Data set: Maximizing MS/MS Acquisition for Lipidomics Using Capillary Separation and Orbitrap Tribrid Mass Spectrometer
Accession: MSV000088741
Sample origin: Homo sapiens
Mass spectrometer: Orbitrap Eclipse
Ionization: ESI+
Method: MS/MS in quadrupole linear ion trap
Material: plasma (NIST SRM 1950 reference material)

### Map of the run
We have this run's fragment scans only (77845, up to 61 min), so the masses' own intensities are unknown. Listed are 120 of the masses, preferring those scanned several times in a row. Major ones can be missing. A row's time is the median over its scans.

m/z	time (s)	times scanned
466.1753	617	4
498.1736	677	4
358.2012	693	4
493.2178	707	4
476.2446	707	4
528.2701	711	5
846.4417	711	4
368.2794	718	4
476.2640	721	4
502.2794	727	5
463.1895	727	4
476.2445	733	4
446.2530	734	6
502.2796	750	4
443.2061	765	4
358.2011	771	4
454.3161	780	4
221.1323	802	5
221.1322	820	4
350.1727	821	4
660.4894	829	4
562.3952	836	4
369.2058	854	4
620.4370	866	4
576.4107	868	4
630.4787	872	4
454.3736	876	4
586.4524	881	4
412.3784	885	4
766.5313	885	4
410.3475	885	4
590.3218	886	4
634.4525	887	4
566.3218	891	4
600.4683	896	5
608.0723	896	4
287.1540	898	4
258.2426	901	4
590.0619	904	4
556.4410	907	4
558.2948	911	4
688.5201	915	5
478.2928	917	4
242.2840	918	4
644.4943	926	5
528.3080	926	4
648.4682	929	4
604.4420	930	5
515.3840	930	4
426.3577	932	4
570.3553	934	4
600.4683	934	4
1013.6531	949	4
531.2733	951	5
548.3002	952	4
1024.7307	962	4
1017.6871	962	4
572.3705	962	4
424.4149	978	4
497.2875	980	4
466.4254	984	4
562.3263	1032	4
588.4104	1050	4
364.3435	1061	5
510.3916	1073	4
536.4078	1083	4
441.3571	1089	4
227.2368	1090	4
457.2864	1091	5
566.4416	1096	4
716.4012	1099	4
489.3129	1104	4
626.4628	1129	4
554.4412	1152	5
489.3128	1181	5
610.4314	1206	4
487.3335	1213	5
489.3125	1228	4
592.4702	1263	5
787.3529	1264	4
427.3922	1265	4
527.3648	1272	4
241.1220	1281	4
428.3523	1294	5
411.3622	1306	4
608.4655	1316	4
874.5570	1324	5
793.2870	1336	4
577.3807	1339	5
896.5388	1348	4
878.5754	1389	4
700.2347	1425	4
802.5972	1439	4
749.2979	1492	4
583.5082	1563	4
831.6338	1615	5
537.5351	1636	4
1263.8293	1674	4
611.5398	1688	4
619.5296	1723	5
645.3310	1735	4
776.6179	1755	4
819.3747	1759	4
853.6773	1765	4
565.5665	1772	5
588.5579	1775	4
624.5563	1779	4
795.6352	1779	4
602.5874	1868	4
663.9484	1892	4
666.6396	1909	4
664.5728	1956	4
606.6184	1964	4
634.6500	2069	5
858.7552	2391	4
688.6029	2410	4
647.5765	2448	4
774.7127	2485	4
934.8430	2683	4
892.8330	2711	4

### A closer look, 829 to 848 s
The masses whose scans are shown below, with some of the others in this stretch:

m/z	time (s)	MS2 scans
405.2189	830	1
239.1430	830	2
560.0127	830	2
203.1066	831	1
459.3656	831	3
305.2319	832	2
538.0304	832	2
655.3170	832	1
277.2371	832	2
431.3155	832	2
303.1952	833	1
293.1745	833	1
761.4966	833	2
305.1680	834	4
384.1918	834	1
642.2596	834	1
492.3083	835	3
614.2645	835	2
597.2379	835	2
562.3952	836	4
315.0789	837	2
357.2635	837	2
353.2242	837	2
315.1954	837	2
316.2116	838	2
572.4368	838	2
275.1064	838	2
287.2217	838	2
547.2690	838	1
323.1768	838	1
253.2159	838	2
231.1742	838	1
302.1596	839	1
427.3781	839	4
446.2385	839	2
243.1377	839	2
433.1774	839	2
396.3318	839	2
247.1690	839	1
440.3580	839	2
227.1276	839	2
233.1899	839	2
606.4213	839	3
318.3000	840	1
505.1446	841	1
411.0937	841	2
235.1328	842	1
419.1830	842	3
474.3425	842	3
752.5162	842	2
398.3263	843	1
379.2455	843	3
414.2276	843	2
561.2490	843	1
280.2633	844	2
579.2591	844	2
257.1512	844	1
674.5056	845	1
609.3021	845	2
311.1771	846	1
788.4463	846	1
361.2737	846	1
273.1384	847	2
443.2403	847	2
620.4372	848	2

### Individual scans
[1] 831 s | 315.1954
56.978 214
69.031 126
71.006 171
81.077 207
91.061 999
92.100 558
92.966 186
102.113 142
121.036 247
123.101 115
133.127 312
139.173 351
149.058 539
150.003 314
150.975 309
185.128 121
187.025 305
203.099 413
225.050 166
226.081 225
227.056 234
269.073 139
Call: Best ion formula, uncertain: C20H27O3+. Much of the strong signal is not assigned to this ion.

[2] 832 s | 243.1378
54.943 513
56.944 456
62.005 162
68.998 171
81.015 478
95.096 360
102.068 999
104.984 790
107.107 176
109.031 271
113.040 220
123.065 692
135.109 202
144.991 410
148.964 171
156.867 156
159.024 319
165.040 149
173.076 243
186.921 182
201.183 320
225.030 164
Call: No formula scored well. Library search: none.

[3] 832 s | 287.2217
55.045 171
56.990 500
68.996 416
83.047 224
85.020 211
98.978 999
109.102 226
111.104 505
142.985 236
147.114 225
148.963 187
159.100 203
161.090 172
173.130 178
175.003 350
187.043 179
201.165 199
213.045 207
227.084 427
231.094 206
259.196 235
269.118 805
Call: Best ion formula, uncertain: C16H31O4+. Much of the strong signal is not assigned to this ion.

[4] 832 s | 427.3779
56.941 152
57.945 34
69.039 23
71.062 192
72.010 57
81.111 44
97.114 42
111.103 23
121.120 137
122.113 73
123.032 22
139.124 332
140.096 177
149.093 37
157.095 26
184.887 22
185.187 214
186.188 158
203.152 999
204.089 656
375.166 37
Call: Composition C26H51O4+; not identified further. This scan alone may not settle the call. Much of the strong signal is not assigned to this ion.

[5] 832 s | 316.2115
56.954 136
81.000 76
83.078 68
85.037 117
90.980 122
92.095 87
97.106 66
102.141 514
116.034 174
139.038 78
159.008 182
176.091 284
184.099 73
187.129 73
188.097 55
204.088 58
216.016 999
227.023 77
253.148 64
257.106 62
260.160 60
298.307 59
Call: Composition C16H30NO5+; not identified further. This scan alone may not settle the call.

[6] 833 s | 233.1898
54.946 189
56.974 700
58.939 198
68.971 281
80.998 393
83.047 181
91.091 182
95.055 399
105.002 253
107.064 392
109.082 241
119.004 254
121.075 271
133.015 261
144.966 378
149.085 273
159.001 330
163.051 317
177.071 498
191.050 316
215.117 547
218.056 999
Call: Best ion formula, uncertain: C16H25O+.

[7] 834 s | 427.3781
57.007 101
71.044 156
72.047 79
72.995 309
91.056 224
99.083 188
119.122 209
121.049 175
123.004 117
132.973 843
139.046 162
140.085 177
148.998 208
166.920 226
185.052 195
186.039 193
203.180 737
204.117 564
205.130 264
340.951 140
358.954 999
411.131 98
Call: Best ion formula, uncertain: C26H51O4+. This scan alone may not settle the call. Much of the strong signal is not assigned to this ion.

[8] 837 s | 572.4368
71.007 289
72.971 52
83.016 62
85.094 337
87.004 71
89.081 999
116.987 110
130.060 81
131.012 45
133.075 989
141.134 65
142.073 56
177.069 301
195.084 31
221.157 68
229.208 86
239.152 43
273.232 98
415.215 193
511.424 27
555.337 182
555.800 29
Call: Composition C28H62NO10+; not identified further. This scan alone may not settle the call. Much of the strong signal is not assigned to this ion.

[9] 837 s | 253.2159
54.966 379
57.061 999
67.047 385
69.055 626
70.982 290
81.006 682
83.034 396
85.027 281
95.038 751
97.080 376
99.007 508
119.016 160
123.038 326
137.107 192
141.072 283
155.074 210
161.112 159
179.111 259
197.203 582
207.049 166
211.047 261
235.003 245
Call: No formula scored well. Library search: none.

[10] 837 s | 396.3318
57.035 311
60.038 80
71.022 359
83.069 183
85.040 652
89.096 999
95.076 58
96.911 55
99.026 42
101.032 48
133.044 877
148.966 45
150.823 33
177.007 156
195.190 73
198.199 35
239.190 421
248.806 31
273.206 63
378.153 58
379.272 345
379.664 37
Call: Composition C20H46NO6+; not identified further. This scan alone may not settle the call. Much of the strong signal is not assigned to this ion.

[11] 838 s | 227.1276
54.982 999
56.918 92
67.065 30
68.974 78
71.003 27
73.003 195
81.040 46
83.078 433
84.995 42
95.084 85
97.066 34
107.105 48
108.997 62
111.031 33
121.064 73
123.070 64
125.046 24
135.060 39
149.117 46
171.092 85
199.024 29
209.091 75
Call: Composition C12H19O4+; not identified further. This scan alone may not settle the call. Much of the strong signal is not assigned to this ion.

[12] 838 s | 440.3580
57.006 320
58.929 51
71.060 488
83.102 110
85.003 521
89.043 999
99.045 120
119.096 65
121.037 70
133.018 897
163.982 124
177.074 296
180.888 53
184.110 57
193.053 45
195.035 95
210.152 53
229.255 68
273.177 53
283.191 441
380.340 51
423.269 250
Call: Composition C22H50NO7+; not identified further. This scan alone may not settle the call. Much of the strong signal is not assigned to this ion.

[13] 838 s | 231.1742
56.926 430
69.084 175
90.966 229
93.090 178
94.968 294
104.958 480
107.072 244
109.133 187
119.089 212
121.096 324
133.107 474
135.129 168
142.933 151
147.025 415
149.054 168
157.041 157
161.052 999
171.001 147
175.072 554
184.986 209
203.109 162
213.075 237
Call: No formula scored well. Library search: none.

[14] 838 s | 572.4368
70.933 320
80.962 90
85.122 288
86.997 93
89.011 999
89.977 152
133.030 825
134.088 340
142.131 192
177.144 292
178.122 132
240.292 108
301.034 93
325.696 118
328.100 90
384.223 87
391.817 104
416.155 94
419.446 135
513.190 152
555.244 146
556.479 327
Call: Composition C28H62NO10+; not identified further. This scan alone may not settle the call. Much of the strong signal is not assigned to this ion.

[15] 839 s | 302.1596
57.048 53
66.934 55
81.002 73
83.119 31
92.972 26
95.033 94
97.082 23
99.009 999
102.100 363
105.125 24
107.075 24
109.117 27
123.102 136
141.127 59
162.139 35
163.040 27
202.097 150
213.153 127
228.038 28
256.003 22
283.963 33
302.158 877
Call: Composition C14H24NO6+; not identified further. This scan alone may not settle the call.

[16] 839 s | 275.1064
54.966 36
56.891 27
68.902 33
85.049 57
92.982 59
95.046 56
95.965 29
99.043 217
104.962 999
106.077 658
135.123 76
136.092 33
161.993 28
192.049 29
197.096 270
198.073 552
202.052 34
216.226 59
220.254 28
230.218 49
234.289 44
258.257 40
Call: Composition C19H15O2+; not identified further. This scan alone may not settle the call. Much of the strong signal is not assigned to this ion.

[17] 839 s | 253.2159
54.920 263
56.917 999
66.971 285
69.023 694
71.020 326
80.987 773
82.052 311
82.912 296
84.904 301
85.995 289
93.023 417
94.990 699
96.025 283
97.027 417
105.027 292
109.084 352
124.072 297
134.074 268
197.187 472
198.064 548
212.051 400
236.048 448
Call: No formula scored well. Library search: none.

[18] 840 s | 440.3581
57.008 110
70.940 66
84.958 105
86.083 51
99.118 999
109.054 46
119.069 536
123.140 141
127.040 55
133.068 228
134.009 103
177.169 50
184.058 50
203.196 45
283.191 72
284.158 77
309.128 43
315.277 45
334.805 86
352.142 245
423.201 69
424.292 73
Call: Composition C22H50NO7+; not identified further. This scan alone may not settle the call.

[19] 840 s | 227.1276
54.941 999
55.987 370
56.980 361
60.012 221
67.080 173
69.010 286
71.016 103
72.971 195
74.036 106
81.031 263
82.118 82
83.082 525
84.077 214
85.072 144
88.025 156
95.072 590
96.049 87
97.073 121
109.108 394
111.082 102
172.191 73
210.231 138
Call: Composition C12H19O4+; not identified further. This scan alone may not settle the call. Much of the strong signal is not assigned to this ion.

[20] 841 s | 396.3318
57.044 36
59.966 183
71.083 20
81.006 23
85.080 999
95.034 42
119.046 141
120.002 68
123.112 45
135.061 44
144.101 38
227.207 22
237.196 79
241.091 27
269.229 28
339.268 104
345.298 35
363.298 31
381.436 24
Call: Composition C20H46NO6+; not identified further. This scan alone may not settle the call. Much of the strong signal is not assigned to this ion.

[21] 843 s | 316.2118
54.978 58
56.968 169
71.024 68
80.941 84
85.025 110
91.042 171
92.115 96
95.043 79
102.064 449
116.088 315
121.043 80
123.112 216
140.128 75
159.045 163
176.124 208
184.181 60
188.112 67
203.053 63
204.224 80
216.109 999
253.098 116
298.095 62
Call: Best ion formula, uncertain: C16H30NO5+. This scan alone may not settle the call. Much of the strong signal is not assigned to this ion.

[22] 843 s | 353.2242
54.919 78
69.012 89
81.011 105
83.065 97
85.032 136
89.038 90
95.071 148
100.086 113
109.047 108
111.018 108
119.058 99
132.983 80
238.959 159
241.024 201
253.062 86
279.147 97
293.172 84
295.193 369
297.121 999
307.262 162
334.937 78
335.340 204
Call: No formula scored well. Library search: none.

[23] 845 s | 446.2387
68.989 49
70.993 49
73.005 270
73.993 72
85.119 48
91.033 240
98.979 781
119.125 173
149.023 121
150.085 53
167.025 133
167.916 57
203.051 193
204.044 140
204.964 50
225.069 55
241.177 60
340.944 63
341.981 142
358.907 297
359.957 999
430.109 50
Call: Best ion formula, uncertain: C21H36NO9+. This scan alone may not settle the call. Much of the strong signal is not assigned to this ion.

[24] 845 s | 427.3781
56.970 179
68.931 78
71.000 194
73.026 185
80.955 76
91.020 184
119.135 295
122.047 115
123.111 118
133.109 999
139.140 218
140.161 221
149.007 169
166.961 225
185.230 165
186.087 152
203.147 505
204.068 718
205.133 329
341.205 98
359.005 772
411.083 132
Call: Best ion formula, uncertain: C26H51O4+. This scan alone may not settle the call. Much of the strong signal is not assigned to this ion.

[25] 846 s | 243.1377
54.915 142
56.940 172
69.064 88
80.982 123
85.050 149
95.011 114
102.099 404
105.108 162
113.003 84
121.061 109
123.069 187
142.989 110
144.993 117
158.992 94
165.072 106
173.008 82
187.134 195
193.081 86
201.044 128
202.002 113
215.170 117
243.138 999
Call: No formula scored well. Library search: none.

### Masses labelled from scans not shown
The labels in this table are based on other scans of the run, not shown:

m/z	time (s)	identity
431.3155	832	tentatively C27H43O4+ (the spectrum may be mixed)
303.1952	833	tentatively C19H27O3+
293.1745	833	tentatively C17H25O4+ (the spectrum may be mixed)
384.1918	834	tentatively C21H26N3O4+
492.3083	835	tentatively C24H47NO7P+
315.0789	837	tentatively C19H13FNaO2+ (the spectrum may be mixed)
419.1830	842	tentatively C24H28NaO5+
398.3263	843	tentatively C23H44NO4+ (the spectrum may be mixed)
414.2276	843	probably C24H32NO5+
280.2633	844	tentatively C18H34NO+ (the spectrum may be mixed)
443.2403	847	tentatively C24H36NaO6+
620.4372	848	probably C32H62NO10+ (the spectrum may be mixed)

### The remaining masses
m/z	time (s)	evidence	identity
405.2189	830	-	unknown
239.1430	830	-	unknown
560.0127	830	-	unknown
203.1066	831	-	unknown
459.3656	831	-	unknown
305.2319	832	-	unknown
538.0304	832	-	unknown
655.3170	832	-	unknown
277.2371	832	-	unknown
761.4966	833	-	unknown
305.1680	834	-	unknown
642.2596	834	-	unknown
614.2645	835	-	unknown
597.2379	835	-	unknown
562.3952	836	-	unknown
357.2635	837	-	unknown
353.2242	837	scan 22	unknown
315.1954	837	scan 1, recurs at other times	tentatively C20H27O3+ (the spectrum may be mixed) (perhaps background, or a peak's tail)
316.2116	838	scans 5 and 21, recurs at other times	probably C16H30NO5+ (perhaps background, or a peak's tail)
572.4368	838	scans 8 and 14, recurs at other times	probably C28H62NO10+ (the spectrum may be mixed) (perhaps background, or a peak's tail)
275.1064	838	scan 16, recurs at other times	probably C19H15O2+ (the spectrum may be mixed) (perhaps background, or a peak's tail)
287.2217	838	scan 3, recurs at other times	tentatively C16H31O4+ (the spectrum may be mixed) (perhaps background, or a peak's tail)
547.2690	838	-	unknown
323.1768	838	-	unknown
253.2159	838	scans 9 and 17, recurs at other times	unknown (perhaps background, or a peak's tail)
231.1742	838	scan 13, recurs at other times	unknown (perhaps background, or a peak's tail)
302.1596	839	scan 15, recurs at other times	probably C14H24NO6+ (perhaps background, or a peak's tail)
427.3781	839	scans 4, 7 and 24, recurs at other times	probably C26H51O4+ (the spectrum may be mixed) (perhaps background, or a peak's tail)
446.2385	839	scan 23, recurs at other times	tentatively C21H36NO9+ (the spectrum may be mixed) (perhaps background, or a peak's tail)
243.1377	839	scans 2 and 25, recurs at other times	unknown (perhaps background, or a peak's tail)
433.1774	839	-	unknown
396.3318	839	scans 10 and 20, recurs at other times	probably C20H46NO6+ (the spectrum may be mixed) (perhaps background, or a peak's tail)
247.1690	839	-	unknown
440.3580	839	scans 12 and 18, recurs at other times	probably C22H50NO7+ (the spectrum may be mixed) (perhaps background, or a peak's tail)
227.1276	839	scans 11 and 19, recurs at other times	probably C12H19O4+ (the spectrum may be mixed) (perhaps background, or a peak's tail)
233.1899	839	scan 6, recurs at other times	tentatively C16H25O+ (perhaps background, or a peak's tail)
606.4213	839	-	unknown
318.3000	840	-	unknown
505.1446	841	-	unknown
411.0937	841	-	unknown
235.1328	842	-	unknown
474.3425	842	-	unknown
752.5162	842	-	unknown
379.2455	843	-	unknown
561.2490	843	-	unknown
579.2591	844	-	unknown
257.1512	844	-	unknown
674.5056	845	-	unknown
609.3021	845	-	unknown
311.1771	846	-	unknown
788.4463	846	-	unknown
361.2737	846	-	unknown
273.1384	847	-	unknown